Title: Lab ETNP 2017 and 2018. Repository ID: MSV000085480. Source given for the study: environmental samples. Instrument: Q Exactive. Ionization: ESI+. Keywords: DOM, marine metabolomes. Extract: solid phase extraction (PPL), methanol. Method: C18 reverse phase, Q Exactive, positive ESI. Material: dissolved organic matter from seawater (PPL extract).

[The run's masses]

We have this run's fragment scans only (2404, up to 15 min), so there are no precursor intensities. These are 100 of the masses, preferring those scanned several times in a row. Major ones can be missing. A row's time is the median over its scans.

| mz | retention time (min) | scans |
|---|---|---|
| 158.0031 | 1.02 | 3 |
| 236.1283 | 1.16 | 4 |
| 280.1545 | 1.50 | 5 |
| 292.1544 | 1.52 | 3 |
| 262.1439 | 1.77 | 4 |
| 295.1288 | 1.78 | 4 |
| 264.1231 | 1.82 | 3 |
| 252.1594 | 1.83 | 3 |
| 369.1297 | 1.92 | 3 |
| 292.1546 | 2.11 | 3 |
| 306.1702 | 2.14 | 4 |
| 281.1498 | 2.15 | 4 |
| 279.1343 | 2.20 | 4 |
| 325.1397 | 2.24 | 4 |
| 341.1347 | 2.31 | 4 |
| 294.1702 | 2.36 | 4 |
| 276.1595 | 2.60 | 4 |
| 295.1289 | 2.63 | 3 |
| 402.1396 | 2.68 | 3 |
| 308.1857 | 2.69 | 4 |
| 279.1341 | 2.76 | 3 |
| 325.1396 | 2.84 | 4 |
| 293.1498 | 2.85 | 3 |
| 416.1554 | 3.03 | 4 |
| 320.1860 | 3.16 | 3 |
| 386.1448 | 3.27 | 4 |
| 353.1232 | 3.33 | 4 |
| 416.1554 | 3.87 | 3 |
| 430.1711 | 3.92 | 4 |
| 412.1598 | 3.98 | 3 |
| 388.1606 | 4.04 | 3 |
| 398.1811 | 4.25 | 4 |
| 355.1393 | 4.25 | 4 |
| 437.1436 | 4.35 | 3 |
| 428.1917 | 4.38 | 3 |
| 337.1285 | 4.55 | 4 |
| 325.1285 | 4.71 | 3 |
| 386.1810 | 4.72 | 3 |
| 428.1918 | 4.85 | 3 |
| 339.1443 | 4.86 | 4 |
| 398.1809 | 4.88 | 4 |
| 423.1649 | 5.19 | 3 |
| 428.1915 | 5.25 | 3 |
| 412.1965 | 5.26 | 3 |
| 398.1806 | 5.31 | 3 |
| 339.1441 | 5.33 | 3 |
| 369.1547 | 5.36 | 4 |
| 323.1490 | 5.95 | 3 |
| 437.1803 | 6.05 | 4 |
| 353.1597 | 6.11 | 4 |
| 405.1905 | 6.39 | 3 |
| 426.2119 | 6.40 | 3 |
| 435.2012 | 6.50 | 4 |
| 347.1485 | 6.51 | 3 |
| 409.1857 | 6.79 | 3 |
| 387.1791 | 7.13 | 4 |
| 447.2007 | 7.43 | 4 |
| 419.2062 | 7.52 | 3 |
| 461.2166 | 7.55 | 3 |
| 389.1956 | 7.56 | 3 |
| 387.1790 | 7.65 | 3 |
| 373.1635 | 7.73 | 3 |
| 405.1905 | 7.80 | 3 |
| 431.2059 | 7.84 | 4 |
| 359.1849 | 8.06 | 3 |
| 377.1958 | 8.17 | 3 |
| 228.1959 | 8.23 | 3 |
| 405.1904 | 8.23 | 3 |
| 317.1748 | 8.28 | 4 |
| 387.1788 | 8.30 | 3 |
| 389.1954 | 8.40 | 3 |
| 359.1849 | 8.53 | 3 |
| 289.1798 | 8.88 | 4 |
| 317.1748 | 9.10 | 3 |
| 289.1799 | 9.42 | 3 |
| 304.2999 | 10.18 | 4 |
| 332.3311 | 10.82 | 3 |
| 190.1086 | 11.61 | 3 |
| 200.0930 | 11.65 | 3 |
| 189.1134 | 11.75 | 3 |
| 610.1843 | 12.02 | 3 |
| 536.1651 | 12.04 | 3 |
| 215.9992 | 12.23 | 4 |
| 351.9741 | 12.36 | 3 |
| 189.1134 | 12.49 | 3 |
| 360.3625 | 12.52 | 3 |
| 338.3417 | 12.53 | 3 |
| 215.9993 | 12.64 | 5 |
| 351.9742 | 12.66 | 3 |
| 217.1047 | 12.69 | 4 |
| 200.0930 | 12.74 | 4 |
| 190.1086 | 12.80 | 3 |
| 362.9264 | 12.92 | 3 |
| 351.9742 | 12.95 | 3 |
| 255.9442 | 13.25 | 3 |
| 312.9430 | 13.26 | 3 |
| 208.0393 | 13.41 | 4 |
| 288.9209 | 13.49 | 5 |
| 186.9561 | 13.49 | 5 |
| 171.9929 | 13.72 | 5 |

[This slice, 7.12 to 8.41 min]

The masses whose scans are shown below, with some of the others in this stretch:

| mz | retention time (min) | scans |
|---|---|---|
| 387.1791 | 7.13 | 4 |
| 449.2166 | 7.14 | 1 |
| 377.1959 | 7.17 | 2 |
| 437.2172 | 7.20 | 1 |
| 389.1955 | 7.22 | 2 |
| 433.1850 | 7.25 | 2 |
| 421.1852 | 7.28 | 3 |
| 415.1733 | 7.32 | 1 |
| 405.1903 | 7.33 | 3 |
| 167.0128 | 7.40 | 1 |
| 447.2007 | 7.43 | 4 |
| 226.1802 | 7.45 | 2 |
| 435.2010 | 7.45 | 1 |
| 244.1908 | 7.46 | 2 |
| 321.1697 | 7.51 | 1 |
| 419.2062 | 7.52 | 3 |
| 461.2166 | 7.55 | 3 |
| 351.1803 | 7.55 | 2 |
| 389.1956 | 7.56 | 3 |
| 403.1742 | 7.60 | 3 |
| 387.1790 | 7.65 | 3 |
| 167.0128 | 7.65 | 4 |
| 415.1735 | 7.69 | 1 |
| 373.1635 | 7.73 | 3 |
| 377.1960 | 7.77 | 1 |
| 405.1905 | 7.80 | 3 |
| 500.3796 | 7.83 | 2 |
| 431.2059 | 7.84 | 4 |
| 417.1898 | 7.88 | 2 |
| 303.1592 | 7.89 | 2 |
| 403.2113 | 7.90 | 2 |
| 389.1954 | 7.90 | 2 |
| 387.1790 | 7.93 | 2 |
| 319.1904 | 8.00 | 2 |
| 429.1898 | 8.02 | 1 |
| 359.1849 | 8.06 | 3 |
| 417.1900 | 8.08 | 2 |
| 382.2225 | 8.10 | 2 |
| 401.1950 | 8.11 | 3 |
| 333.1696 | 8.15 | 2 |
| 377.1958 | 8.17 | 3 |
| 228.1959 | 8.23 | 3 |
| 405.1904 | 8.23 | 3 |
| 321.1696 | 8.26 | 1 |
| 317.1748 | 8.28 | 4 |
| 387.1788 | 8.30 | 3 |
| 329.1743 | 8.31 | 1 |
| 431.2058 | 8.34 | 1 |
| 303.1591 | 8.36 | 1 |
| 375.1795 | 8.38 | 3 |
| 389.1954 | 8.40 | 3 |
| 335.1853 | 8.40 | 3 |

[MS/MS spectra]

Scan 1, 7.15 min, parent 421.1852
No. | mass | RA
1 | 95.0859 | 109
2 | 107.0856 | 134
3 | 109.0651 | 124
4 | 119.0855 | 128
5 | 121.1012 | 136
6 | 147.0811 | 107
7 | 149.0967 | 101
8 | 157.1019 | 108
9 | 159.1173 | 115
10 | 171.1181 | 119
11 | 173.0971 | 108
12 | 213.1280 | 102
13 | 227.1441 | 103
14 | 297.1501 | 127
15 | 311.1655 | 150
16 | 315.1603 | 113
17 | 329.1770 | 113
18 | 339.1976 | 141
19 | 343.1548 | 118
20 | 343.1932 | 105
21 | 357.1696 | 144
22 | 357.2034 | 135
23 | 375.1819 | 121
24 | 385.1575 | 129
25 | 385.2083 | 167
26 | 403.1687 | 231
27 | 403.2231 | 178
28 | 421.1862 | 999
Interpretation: C22H29O8+; most likely C22H28O8 as [M+H]+. No structure assigned. This scan alone may not settle the call. Confidence 0.84.
Fragment ions:
- m/z 95.0859 C7H11+
- m/z 107.0856 C8H11+
- m/z 109.0651 C7H9O+
- m/z 119.0855 C9H11+
- m/z 121.1012 C9H13+
- m/z 147.0811 C10H11O+
- m/z 149.0967 C10H13O+
- m/z 157.1019 C12H13+
- m/z 159.1173 C12H15+
- m/z 173.0971 C12H13O+
- m/z 213.1280 C15H17O+
- m/z 227.1441 C16H19O+
- m/z 315.1603 C19H23O4+
- m/z 343.1548 C20H23O5+ loss of C2H6O3
- m/z 357.1696 C21H25O5+ loss of CH2O2 + H2O
- m/z 421.1862 precursor

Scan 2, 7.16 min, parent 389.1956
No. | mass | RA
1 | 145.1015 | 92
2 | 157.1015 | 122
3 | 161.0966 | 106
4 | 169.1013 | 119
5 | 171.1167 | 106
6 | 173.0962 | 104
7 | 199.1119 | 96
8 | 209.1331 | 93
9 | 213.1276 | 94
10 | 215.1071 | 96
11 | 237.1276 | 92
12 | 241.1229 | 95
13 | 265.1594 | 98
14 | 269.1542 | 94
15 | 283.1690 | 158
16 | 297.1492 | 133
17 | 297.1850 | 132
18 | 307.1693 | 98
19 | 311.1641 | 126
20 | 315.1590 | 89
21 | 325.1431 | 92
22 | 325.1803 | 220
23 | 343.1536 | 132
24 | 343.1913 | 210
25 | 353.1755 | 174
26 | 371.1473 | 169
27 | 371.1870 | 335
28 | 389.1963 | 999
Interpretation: C22H29O6+; most likely C22H28O6 as [M+H]+. No structure assigned. Confidence 0.77.
Fragment ions:
- m/z 145.1015 C11H13+
- m/z 157.1015 C12H13+
- m/z 161.0966 C11H13O+
- m/z 169.1013 C13H13+
- m/z 171.1167 C13H15+
- m/z 173.0962 C12H13O+
- m/z 199.1119 C14H15O+
- m/z 209.1331 C16H17+
- m/z 213.1276 C15H17O+
- m/z 215.1071 C14H15O2+
- m/z 237.1276 C17H17O+
- m/z 241.1229 C16H17O2+
- m/z 265.1594 C19H21O+
- m/z 269.1542 C18H21O2+
- m/z 283.1690 C19H23O2+
- m/z 297.1492 C19H21O3+ loss of C3H8O3
- m/z 297.1850 C20H25O2+ loss of C2H4O4
- m/z 307.1693 C21H23O2+
- m/z 311.1641 C20H23O3+ loss of C2H6O3
- m/z 315.1590 C19H23O4+ loss of C3H6O2
- m/z 325.1431 C20H21O4+
- m/z 325.1803 C21H25O3+ loss of CH2O2 + H2O
- m/z 343.1536 C20H23O5+ loss of C2H6O
- m/z 343.1913 C21H27O4+ loss of CH2O2
- m/z 353.1755 C22H25O4+ loss of 2 H2O
- m/z 389.1963 precursor

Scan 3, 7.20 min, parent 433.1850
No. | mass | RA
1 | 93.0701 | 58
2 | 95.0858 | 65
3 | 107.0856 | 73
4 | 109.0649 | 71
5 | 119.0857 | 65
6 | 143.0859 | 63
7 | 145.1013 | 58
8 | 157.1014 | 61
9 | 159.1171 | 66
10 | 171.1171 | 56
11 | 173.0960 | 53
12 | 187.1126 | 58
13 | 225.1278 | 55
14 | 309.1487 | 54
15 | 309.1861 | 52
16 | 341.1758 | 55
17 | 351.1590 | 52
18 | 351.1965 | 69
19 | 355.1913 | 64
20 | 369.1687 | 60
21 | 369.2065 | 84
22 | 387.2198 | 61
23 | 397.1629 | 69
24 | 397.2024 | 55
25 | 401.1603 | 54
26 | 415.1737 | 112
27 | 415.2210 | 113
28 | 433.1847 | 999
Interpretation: Ion formula probably C23H29O8+. Confidence 0.83.
Fragment ions:
- m/z 93.0701 C7H9+
- m/z 95.0858 C7H11+
- m/z 107.0856 C8H11+
- m/z 109.0649 C7H9O+
- m/z 119.0857 C9H11+
- m/z 143.0859 C11H11+
- m/z 145.1013 C11H13+
- m/z 157.1014 C12H13+
- m/z 159.1171 C12H15+
- m/z 171.1171 C13H15+
- m/z 173.0960 C12H13O+
- m/z 187.1126 C13H15O+
- m/z 225.1278 C16H17O+
- m/z 309.1487 C20H21O3+
- m/z 309.1861 C21H25O2+
- m/z 341.1758 C21H25O4+ loss of C2H4O4
- m/z 351.1590 C22H23O4+
- m/z 355.1913 C22H27O4+ loss of CH2O4
- m/z 401.1603 C22H25O7+ loss of CH4O
- m/z 433.1847 precursor

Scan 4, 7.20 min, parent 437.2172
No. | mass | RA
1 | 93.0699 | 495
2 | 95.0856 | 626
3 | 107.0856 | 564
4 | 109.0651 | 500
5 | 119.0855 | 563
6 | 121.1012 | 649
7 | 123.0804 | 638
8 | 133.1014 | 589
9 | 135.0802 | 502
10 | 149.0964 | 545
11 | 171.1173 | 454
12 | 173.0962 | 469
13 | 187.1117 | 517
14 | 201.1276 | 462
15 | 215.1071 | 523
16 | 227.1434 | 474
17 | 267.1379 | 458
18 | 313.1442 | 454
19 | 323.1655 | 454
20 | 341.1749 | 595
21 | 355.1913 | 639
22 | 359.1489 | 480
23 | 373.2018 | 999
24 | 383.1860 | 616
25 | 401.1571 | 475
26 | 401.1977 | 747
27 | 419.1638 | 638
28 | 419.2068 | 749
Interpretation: Ion formula probably C23H33O8+. Confidence 0.88.
Fragment ions:
- m/z 93.0699 C7H9+
- m/z 95.0856 C7H11+
- m/z 107.0856 C8H11+
- m/z 109.0651 C7H9O+
- m/z 119.0855 C9H11+
- m/z 121.1012 C9H13+
- m/z 123.0804 C8H11O+
- m/z 133.1014 C10H13+
- m/z 135.0802 C9H11O+
- m/z 149.0964 C10H13O+
- m/z 171.1173 C13H15+
- m/z 173.0962 C12H13O+
- m/z 187.1117 C13H15O+
- m/z 201.1276 C14H17O+
- m/z 215.1071 C14H15O2+
- m/z 227.1434 C16H19O+
- m/z 341.1749 C21H25O4+
- m/z 355.1913 C22H27O4+
- m/z 359.1489 C20H23O6+
- m/z 373.2018 C22H29O5+ loss of CH2O2 + H2O
- m/z 383.1860 C23H27O5+ loss of 3 H2O
- m/z 419.2068 C23H31O7+ loss of H2O

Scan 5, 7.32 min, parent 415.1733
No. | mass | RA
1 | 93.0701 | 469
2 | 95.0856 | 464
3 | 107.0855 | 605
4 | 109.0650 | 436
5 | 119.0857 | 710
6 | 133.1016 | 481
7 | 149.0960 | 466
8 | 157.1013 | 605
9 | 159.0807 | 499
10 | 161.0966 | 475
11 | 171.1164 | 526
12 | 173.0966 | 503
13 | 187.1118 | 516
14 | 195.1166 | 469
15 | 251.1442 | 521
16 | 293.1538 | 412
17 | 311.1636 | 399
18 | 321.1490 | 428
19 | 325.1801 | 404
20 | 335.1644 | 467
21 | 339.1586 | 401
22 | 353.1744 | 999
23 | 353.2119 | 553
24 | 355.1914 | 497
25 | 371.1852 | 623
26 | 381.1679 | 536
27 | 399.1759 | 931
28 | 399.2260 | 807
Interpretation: C21H28NaO7+; most likely C21H28O7 as [M+Na]+. No structure assigned. Another ion of the same compound would help confirm this. Confidence 0.75.
Fragment ions:
- m/z 93.0701 C7H9+
- m/z 95.0856 C7H11+
- m/z 107.0855 C8H11+
- m/z 109.0650 C7H9O+
- m/z 119.0857 C9H11+
- m/z 133.1016 C10H13+
- m/z 149.0960 C10H13O+
- m/z 157.1013 C12H13+
- m/z 159.0807 C11H11O+
- m/z 161.0966 C11H13O+
- m/z 171.1164 C13H15+
- m/z 173.0966 C12H13O+
- m/z 187.1118 C13H15O+
- m/z 195.1166 C15H15+
- m/z 251.1442 C18H19O+
- m/z 293.1538 C20H21O2+
- m/z 311.1636 C20H23O3+
- m/z 321.1490 C21H21O3+
- m/z 339.1586 C21H23O4+

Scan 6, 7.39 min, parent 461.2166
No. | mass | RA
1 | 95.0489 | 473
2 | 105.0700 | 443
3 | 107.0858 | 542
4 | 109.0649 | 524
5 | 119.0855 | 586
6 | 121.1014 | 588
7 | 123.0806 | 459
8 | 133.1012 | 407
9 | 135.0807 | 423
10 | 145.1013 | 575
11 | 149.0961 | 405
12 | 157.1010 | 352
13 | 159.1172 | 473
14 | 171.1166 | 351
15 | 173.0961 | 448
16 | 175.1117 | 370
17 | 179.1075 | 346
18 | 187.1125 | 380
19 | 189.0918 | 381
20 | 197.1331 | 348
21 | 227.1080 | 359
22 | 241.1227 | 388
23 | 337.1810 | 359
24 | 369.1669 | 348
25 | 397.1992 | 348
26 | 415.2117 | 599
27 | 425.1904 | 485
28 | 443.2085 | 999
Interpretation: C25H33O8+; most likely C25H32O8 as [M+H]+. No structure assigned. Confidence 0.85.
Fragment ions:
- m/z 95.0489 C6H7O+
- m/z 105.0700 C8H9+
- m/z 107.0858 C8H11+
- m/z 109.0649 C7H9O+
- m/z 119.0855 C9H11+
- m/z 121.1014 C9H13+
- m/z 123.0806 C8H11O+
- m/z 133.1012 C10H13+
- m/z 135.0807 C9H11O+
- m/z 145.1013 C11H13+
- m/z 149.0961 C10H13O+
- m/z 157.1010 C12H13+
- m/z 159.1172 C12H15+
- m/z 171.1166 C13H15+
- m/z 173.0961 C12H13O+
- m/z 175.1117 C12H15O+
- m/z 179.1075 C11H15O2+
- m/z 187.1125 C13H15O+
- m/z 189.0918 C12H13O2+
- m/z 197.1331 C15H17+
- m/z 241.1227 C16H17O2+
- m/z 337.1810 C22H25O3+
- m/z 415.2117 C24H31O6+ loss of CH2O2

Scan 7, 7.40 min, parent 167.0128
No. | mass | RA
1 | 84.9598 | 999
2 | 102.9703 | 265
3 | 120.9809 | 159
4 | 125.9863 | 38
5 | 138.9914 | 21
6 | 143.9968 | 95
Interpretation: Reads as inorganic or metal-containing ion. Confidence 0.80.

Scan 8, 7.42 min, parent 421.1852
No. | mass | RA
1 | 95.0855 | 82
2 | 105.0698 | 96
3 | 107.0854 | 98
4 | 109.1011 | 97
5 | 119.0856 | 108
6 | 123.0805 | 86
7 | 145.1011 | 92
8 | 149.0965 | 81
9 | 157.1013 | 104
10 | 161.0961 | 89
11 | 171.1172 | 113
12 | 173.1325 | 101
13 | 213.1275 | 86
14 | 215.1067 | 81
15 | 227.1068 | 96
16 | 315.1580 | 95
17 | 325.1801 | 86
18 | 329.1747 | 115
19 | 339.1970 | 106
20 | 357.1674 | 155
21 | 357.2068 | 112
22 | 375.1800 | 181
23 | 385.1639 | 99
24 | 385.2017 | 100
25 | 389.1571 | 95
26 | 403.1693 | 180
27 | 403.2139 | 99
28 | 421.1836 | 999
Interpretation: C22H29O8+; most likely C22H28O8 as [M+H]+. No structure assigned. Confidence 0.81.
Fragment ions:
- m/z 95.0855 C7H11+
- m/z 105.0698 C8H9+
- m/z 107.0854 C8H11+
- m/z 109.1011 C8H13+
- m/z 119.0856 C9H11+
- m/z 123.0805 C8H11O+
- m/z 145.1011 C11H13+
- m/z 149.0965 C10H13O+
- m/z 157.1013 C12H13+
- m/z 161.0961 C11H13O+
- m/z 171.1172 C13H15+
- m/z 173.1325 C13H17+
- m/z 213.1275 C15H17O+
- m/z 215.1067 C14H15O2+
- m/z 227.1068 C15H15O2+
- m/z 325.1801 C21H25O3+ loss of CH4O5
- m/z 329.1747 C20H25O4+ loss of C2H4O4
- m/z 375.1800 C21H27O6+ loss of CH2O2
- m/z 385.1639 C22H25O6+ loss of 2 H2O
- m/z 421.1836 precursor

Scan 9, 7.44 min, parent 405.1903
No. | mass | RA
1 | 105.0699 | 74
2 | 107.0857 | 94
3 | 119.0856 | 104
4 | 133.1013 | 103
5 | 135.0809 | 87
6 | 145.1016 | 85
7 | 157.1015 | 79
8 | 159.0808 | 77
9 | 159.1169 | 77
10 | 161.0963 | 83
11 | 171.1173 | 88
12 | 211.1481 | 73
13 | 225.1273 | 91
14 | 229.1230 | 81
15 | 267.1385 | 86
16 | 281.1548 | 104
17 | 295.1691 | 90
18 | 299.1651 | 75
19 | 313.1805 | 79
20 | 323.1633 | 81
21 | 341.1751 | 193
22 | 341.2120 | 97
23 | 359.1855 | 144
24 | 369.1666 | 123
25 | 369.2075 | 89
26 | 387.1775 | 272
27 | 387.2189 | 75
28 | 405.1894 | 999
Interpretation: C22H29O7+; most likely C22H28O7 as [M+H]+. No structure assigned. Confidence 0.87.
Fragment ions:
- m/z 105.0699 C8H9+
- m/z 107.0857 C8H11+
- m/z 119.0856 C9H11+
- m/z 133.1013 C10H13+
- m/z 135.0809 C9H11O+
- m/z 145.1016 C11H13+
- m/z 157.1015 C12H13+
- m/z 159.0808 C11H11O+
- m/z 159.1169 C12H15+
- m/z 161.0963 C11H13O+
- m/z 171.1173 C13H15+
- m/z 211.1481 C16H19+
- m/z 225.1273 C16H17O+
- m/z 229.1230 C15H17O2+
- m/z 267.1385 C18H19O2+
- m/z 281.1548 C19H21O2+
- m/z 295.1691 C20H23O2+
- m/z 299.1651 C19H23O3+
- m/z 313.1805 C20H25O3+ loss of C2H4O4
- m/z 341.1751 C21H25O4+ loss of CH2O2 + H2O
- m/z 359.1855 C21H27O5+ loss of CH2O2
- m/z 405.1894 precursor

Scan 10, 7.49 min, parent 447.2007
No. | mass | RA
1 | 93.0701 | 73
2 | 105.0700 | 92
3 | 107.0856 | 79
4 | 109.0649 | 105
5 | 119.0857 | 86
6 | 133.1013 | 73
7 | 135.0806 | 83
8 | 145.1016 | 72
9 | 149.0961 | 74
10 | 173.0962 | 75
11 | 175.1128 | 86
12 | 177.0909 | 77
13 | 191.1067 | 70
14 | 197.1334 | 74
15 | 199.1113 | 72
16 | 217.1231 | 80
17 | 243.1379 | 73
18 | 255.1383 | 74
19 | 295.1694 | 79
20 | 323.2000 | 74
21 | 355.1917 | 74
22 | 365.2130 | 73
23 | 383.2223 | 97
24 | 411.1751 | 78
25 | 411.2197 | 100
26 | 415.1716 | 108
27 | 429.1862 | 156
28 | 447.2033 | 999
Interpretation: Ion formula C24H31O8+; adduct and structure open. This scan alone may not settle the call. Confidence 0.95.
Fragment ions:
- m/z 93.0701 C7H9+
- m/z 105.0700 C8H9+
- m/z 107.0856 C8H11+
- m/z 109.0649 C7H9O+
- m/z 119.0857 C9H11+
- m/z 133.1013 C10H13+
- m/z 135.0806 C9H11O+
- m/z 145.1016 C11H13+
- m/z 149.0961 C10H13O+
- m/z 173.0962 C12H13O+
- m/z 175.1128 C12H15O+
- m/z 177.0909 C11H13O2+
- m/z 191.1067 C12H15O2+
- m/z 197.1334 C15H17+
- m/z 199.1113 C14H15O+
- m/z 217.1231 C14H17O2+
- m/z 243.1379 C16H19O2+
- m/z 255.1383 C17H19O2+
- m/z 295.1694 C20H23O2+
- m/z 323.2000 C22H27O2+
- m/z 355.1917 C22H27O4+ loss of C2H4O4
- m/z 447.2033 precursor
Chance of each structure for C24H30O8 [M+H]+:
- 13% COC1=CC(C)C2CC3OC(=O)C(OC(C)=O)C4C(C)=C(OC)C(=O)C(C2(C)C1=O)C34C
- 5% COC(=O)C1OC(=O)C2OC23C1(C)CCC1C2(C)C=CC(=O)OC(C)(C)C2CC(=O)C13C
- 82% not listed

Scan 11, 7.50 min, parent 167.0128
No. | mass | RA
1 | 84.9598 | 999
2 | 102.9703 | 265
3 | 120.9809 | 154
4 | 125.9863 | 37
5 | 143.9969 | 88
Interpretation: Reads as inorganic or metal-containing ion. Confidence 0.80.

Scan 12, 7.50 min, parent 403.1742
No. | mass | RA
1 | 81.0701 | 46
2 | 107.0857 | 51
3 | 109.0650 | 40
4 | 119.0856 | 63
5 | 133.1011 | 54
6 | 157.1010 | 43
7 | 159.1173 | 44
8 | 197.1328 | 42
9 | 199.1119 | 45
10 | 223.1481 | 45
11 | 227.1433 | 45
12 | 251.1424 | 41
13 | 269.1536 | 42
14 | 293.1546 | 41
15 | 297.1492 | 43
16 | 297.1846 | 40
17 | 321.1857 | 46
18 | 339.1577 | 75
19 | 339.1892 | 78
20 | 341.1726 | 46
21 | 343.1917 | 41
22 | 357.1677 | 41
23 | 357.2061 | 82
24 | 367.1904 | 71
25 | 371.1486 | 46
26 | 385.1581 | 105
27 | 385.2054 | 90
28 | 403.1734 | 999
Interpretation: Ion formula probably C22H27O7+. This scan alone may not settle the call. Confidence 0.83.
Fragment ions:
- m/z 81.0701 C6H9+
- m/z 107.0857 C8H11+
- m/z 109.0650 C7H9O+
- m/z 119.0856 C9H11+
- m/z 133.1011 C10H13+
- m/z 157.1010 C12H13+
- m/z 159.1173 C12H15+
- m/z 197.1328 C15H17+
- m/z 199.1119 C14H15O+
- m/z 223.1481 C17H19+
- m/z 227.1433 C16H19O+
- m/z 251.1424 C18H19O+
- m/z 269.1536 C18H21O2+
- m/z 293.1546 C20H21O2+
- m/z 297.1492 C19H21O3+
- m/z 297.1846 C20H25O2+
- m/z 371.1486 C21H23O6+ loss of CH4O
- m/z 403.1734 precursor

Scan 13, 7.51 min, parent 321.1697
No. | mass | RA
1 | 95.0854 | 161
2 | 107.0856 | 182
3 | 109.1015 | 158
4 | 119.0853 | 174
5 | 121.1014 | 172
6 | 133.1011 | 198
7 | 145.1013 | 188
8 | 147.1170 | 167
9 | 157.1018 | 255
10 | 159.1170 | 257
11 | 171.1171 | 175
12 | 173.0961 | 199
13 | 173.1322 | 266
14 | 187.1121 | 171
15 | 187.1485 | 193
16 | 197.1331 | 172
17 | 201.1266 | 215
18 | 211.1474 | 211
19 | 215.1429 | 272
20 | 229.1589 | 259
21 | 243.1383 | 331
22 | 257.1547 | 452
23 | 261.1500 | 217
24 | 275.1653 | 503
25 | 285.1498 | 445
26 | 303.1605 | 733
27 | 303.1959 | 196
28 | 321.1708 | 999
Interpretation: C18H25O5+; most likely C18H24O5 as [M+H]+. No structure assigned. Confidence 0.90.
Fragment ions:
- m/z 95.0854 C7H11+
- m/z 107.0856 C8H11+
- m/z 109.1015 C8H13+
- m/z 119.0853 C9H11+
- m/z 121.1014 C9H13+
- m/z 133.1011 C10H13+
- m/z 145.1013 C11H13+
- m/z 147.1170 C11H15+
- m/z 157.1018 C12H13+
- m/z 159.1170 C12H15+
- m/z 171.1171 C13H15+
- m/z 173.0961 C12H13O+
- m/z 173.1322 C13H17+
- m/z 187.1121 C13H15O+
- m/z 187.1485 C14H19+
- m/z 197.1331 C15H17+
- m/z 201.1266 C14H17O+
- m/z 211.1474 C16H19+
- m/z 215.1429 C15H19O+
- m/z 229.1589 C16H21O+ loss of C2H4O4
- m/z 243.1383 C16H19O2+ loss of C2H6O3
- m/z 257.1547 C17H21O2+ loss of CH2O2 + H2O
- m/z 275.1653 C17H23O3+ loss of CH2O2
- m/z 321.1708 precursor

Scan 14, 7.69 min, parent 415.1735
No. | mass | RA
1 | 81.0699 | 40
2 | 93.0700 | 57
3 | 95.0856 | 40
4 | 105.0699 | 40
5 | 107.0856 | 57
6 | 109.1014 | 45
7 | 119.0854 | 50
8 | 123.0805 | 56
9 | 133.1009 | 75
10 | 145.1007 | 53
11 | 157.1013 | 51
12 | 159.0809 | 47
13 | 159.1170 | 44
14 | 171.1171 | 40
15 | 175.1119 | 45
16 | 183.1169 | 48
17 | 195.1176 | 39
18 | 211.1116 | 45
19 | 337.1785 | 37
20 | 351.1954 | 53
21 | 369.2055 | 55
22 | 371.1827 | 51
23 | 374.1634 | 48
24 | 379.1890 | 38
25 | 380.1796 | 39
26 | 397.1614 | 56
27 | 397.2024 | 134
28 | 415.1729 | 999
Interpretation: Ion formula probably C21H28NaO7+. Another ion of the same compound would help confirm this. Confidence 0.65.
Fragment ions:
- m/z 81.0699 C6H9+
- m/z 93.0700 C7H9+
- m/z 95.0856 C7H11+
- m/z 105.0699 C8H9+
- m/z 107.0856 C8H11+
- m/z 109.1014 C8H13+
- m/z 119.0854 C9H11+
- m/z 123.0805 C8H11O+
- m/z 133.1009 C10H13+
- m/z 145.1007 C11H13+
- m/z 157.1013 C12H13+
- m/z 159.0809 C11H11O+
- m/z 159.1170 C12H15+
- m/z 171.1171 C13H15+
- m/z 175.1119 C12H15O+
- m/z 183.1169 C14H15+
- m/z 195.1176 C15H15+
- m/z 211.1116 C15H15O+
- m/z 337.1785 C20H26NaO3+ loss of CH2O4
- m/z 371.1827 C20H28NaO5+ loss of CO2
- m/z 397.1614 C21H26NaO6+ loss of H2O
- m/z 415.1729 precursor

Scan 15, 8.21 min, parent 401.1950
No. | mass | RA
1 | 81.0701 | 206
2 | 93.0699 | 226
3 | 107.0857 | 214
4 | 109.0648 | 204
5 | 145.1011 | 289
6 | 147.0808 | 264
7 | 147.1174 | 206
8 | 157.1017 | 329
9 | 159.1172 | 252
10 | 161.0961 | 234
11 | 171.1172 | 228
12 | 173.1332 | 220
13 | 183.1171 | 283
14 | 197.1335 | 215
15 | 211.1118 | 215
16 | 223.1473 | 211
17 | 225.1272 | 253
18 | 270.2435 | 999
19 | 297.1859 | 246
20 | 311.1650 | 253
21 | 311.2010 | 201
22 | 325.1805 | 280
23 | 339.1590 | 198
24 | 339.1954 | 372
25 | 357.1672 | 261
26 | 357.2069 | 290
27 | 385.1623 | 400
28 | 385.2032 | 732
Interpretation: C23H29O6+; most likely C23H28O6 as [M+H]+. No structure assigned. This scan alone may not settle the call. Confidence 0.76.
Fragment ions:
- m/z 81.0701 C6H9+
- m/z 93.0699 C7H9+
- m/z 107.0857 C8H11+
- m/z 109.0648 C7H9O+
- m/z 145.1011 C11H13+
- m/z 147.0808 C10H11O+
- m/z 147.1174 C11H15+
- m/z 157.1017 C12H13+
- m/z 159.1172 C12H15+
- m/z 161.0961 C11H13O+
- m/z 171.1172 C13H15+
- m/z 173.1332 C13H17+
- m/z 183.1171 C14H15+
- m/z 197.1335 C15H17+
- m/z 211.1118 C15H15O+
- m/z 225.1272 C16H17O+
- m/z 297.1859 C20H25O2+
- m/z 311.1650 C20H23O3+ loss of C3H6O3
- m/z 311.2010 C21H27O2+ loss of C2H2O4
- m/z 325.1805 C21H25O3+ loss of C2H4O3
- m/z 339.1590 C21H23O4+ loss of C2H6O2
- m/z 339.1954 C22H27O3+ loss of CH2O3
- m/z 357.2069 C22H29O4+ loss of CO2
Chance of each structure for C23H28O6 [M+H]+:
- 32% CC12CCC(=O)C=C1CC(C(=O)O)C1C3CCC4(CCC(=O)O4)C3(C)CC3OC312
- 10% CC12CC3OC34C(C3CC5(CC(=O)CCC54C)OC3=O)C1CCC21CCC(=O)O1
- 8% CC12CCC(=O)C=C1CC(C(=O)O)C1C2C(=O)CC2(C)C1CCC21CCC(=O)O1
- 4% CC12CCC(=O)C=C1C(O)C1C(=O)OC23CCC2(C)C(CCC24CCC(=O)O4)C13
- 46% not listed

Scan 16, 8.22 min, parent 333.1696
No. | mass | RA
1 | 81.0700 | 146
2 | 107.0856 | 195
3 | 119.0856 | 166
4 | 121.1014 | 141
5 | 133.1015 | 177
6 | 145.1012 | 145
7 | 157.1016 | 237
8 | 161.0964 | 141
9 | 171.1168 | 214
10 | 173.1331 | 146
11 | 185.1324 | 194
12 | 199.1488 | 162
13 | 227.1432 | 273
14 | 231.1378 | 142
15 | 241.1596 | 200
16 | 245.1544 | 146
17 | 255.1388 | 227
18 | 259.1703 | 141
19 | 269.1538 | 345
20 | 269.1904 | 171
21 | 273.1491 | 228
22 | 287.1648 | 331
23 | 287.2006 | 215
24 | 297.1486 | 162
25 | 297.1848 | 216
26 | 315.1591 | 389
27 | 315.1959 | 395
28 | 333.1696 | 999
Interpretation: Ion formula C19H25O5+; adduct and structure open. Confidence 1.00.
Fragment ions:
- m/z 81.0700 C6H9+
- m/z 107.0856 C8H11+
- m/z 119.0856 C9H11+
- m/z 121.1014 C9H13+
- m/z 133.1015 C10H13+
- m/z 145.1012 C11H13+
- m/z 157.1016 C12H13+
- m/z 161.0964 C11H13O+
- m/z 171.1168 C13H15+
- m/z 173.1331 C13H17+
- m/z 185.1324 C14H17+
- m/z 199.1488 C15H19+
- m/z 227.1432 C16H19O+
- m/z 231.1378 C15H19O2+
- m/z 241.1596 C17H21O+ loss of C2H4O4
- m/z 245.1544 C16H21O2+ loss of C3H4O3
- m/z 255.1388 C17H19O2+ loss of C2H6O3
- m/z 259.1703 C17H23O2+ loss of C2H2O3
- m/z 269.1538 C18H21O2+ loss of CH2O2 + H2O
- m/z 273.1491 C17H21O3+ loss of C2H4O2
- m/z 287.1648 C18H23O3+ loss of CH2O2
- m/z 297.1486 C19H21O3+ loss of 2 H2O
- m/z 315.1591 C19H23O4+ loss of H2O
- m/z 333.1696 precursor

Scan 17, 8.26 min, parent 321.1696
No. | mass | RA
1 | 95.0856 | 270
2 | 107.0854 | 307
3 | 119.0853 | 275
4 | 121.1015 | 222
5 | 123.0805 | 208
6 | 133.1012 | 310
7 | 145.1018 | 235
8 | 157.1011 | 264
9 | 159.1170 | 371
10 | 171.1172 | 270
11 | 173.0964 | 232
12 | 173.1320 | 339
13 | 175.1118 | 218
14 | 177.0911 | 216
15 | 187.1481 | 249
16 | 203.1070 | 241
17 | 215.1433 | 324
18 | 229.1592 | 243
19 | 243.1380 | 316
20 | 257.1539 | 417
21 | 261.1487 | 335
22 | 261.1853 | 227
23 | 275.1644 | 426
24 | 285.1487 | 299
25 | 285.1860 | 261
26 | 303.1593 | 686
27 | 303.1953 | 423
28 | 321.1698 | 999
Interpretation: C18H25O5+; most likely C18H24O5 as [M+H]+. No structure assigned. Confidence 0.87.
Fragment ions:
- m/z 95.0856 C7H11+
- m/z 107.0854 C8H11+
- m/z 119.0853 C9H11+
- m/z 121.1015 C9H13+
- m/z 123.0805 C8H11O+
- m/z 133.1012 C10H13+
- m/z 145.1018 C11H13+
- m/z 157.1011 C12H13+
- m/z 159.1170 C12H15+
- m/z 171.1172 C13H15+
- m/z 173.0964 C12H13O+
- m/z 173.1320 C13H17+
- m/z 175.1118 C12H15O+
- m/z 177.0911 C11H13O2+
- m/z 187.1481 C14H19+
- m/z 203.1070 C13H15O2+
- m/z 215.1433 C15H19O+
- m/z 229.1592 C16H21O+ loss of C2H4O4
- m/z 243.1380 C16H19O2+ loss of C2H6O3
- m/z 257.1539 C17H21O2+ loss of CH2O2 + H2O
- m/z 261.1487 C16H21O3+ loss of C2H4O2
- m/z 275.1644 C17H23O3+ loss of CH2O2
- m/z 285.1487 C18H21O3+ loss of 2 H2O
- m/z 303.1593 C18H23O4+ loss of H2O
- m/z 321.1698 precursor

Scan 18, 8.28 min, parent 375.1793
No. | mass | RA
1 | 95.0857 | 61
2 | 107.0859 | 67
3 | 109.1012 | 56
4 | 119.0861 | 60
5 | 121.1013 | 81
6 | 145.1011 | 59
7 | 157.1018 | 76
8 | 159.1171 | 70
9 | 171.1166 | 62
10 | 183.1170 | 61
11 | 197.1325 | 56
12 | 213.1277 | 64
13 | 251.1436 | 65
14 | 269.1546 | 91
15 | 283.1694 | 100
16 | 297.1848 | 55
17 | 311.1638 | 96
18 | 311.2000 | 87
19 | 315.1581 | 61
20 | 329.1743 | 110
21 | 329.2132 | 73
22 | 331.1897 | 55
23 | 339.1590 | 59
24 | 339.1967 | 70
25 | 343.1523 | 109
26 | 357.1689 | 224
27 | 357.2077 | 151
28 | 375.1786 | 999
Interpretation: Ion formula C21H27O6+; adduct and structure open. This scan alone may not settle the call. Confidence 0.96.
Fragment ions:
- m/z 95.0857 C7H11+
- m/z 107.0859 C8H11+
- m/z 109.1012 C8H13+
- m/z 119.0861 C9H11+
- m/z 121.1013 C9H13+
- m/z 145.1011 C11H13+
- m/z 157.1018 C12H13+
- m/z 159.1171 C12H15+
- m/z 171.1166 C13H15+
- m/z 183.1170 C14H15+
- m/z 197.1325 C15H17+
- m/z 213.1277 C15H17O+
- m/z 251.1436 C18H19O+
- m/z 269.1546 C18H21O2+
- m/z 283.1694 C19H23O2+ loss of C2H4O4
- m/z 297.1848 C20H25O2+ loss of CH2O4
- m/z 311.1638 C20H23O3+ loss of CH2O2 + H2O
- m/z 329.1743 C20H25O4+ loss of CH2O2
- m/z 331.1897 C20H27O4+ loss of CO2
- m/z 339.1590 C21H23O4+ loss of 2 H2O
- m/z 375.1786 precursor

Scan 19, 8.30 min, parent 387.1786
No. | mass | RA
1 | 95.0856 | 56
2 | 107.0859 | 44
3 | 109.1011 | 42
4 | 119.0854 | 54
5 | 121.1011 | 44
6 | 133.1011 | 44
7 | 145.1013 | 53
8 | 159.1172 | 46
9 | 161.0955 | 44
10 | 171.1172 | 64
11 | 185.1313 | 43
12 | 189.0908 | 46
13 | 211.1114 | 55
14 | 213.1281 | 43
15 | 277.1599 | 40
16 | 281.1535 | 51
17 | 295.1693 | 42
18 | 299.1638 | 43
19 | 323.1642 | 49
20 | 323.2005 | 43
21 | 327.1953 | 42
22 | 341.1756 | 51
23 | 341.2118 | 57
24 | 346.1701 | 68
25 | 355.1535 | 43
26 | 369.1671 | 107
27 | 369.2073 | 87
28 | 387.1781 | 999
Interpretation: C20H28NaO6+; most likely C20H28O6 as [M+Na]+. No structure assigned. This scan alone may not settle the call. Confidence 0.75.
Fragment ions:
- m/z 95.0856 C7H11+
- m/z 107.0859 C8H11+
- m/z 109.1011 C8H13+
- m/z 119.0854 C9H11+
- m/z 121.1011 C9H13+
- m/z 133.1011 C10H13+
- m/z 145.1013 C11H13+
- m/z 159.1172 C12H15+
- m/z 161.0955 C11H13O+
- m/z 171.1172 C13H15+
- m/z 189.0908 C12H13O2+
- m/z 211.1114 C15H15O+
- m/z 213.1281 C15H17O+
- m/z 281.1535 C19H21O2+
- m/z 295.1693 C20H23O2+
- m/z 299.1638 C19H23O3+
- m/z 369.1671 C20H26NaO5+ loss of H2O
- m/z 387.1781 precursor

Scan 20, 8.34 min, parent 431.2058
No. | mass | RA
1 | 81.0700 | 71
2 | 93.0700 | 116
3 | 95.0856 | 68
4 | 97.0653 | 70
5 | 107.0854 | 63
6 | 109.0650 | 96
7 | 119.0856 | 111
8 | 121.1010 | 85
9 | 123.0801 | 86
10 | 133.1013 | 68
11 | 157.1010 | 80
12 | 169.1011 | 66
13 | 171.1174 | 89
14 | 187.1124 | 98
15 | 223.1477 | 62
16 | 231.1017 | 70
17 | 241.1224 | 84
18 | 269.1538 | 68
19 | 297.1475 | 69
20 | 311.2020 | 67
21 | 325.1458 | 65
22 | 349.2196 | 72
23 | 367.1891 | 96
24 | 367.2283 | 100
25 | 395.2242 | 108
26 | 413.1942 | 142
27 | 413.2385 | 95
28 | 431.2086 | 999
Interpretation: Ion formula probably C24H31O7+. Confidence 0.52.
Fragment ions:
- m/z 81.0700 C6H9+
- m/z 93.0700 C7H9+
- m/z 95.0856 C7H11+
- m/z 97.0653 C6H9O+
- m/z 107.0854 C8H11+
- m/z 109.0650 C7H9O+
- m/z 119.0856 C9H11+
- m/z 121.1010 C9H13+
- m/z 123.0801 C8H11O+
- m/z 133.1013 C10H13+
- m/z 157.1010 C12H13+
- m/z 169.1011 C13H13+
- m/z 171.1174 C13H15+
- m/z 187.1124 C13H15O+
- m/z 223.1477 C17H19+
- m/z 231.1017 C14H15O3+
- m/z 241.1224 C16H17O2+
- m/z 269.1538 C18H21O2+
- m/z 431.2086 precursor

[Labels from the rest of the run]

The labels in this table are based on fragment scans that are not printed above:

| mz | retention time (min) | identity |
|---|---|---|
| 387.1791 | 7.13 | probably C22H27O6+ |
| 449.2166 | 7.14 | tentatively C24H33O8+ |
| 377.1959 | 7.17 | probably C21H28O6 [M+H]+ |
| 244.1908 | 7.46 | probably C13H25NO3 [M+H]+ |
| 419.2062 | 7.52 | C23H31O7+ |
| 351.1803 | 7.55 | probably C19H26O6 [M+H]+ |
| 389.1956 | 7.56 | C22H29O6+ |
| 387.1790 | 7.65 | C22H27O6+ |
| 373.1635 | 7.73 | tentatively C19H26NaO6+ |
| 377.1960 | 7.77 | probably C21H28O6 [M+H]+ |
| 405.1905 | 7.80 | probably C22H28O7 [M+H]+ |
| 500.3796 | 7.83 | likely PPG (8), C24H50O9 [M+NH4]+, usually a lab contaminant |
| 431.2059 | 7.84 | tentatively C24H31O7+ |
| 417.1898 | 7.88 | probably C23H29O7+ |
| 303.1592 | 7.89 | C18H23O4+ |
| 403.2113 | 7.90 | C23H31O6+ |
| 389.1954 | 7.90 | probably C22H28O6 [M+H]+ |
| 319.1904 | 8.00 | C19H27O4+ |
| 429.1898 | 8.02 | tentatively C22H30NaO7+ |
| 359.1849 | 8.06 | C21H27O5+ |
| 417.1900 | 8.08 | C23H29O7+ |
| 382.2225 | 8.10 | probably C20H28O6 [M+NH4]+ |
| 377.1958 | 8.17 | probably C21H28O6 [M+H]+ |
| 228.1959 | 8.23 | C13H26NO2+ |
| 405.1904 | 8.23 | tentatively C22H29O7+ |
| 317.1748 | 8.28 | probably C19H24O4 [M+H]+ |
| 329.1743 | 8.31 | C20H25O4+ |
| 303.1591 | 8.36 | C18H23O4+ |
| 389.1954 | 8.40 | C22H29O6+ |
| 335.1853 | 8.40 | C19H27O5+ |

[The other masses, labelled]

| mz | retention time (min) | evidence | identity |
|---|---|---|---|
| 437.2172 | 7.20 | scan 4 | tentatively C23H33O8+ |
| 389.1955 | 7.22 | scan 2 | probably C22H28O6 [M+H]+ |
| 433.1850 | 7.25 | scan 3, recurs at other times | tentatively C23H29O8+ (perhaps background, or a peak's tail) |
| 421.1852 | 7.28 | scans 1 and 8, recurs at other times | probably C22H28O8 [M+H]+ (perhaps background, or a peak's tail) |
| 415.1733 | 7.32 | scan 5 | probably C21H28O7 [M+Na]+ |
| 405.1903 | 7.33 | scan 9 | probably C22H28O7 [M+H]+ |
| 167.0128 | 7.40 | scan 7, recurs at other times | probably an inorganic or metal-containing ion (perhaps background, or a peak's tail) |
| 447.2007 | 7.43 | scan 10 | probably C24H31O8+ |
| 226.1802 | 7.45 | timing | probably [M+H-H2O]+ of the molecule that gives 244.1908 (C13H25NO3) |
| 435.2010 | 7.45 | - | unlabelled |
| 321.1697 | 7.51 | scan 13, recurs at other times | probably C18H24O5 [M+H]+ (perhaps background, or a peak's tail) |
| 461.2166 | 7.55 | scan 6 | probably C25H32O8 [M+H]+ |
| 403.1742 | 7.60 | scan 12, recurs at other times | tentatively C22H27O7+ (perhaps background, or a peak's tail) |
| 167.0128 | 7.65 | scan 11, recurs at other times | probably an inorganic or metal-containing ion (perhaps background, or a peak's tail) |
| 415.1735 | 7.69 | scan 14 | tentatively C21H28NaO7+ |
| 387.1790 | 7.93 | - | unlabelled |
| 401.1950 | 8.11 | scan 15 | probably C23H28O6 [M+H]+ |
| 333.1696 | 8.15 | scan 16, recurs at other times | C19H25O5+ (perhaps background, or a peak's tail) |
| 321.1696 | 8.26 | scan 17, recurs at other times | probably C18H24O5 [M+H]+ (perhaps background, or a peak's tail) |
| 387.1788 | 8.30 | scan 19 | probably C20H28O6 [M+Na]+ |
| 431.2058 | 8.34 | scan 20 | tentatively C24H31O7+ |
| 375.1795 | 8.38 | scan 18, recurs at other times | probably C21H27O6+ (perhaps background, or a peak's tail) |

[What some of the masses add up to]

- At 7.46 min, 2 masses probably come from one molecule, C13H25NO3: 244.1908 [M+H]+ and 226.1802 [M+H-H2O]+.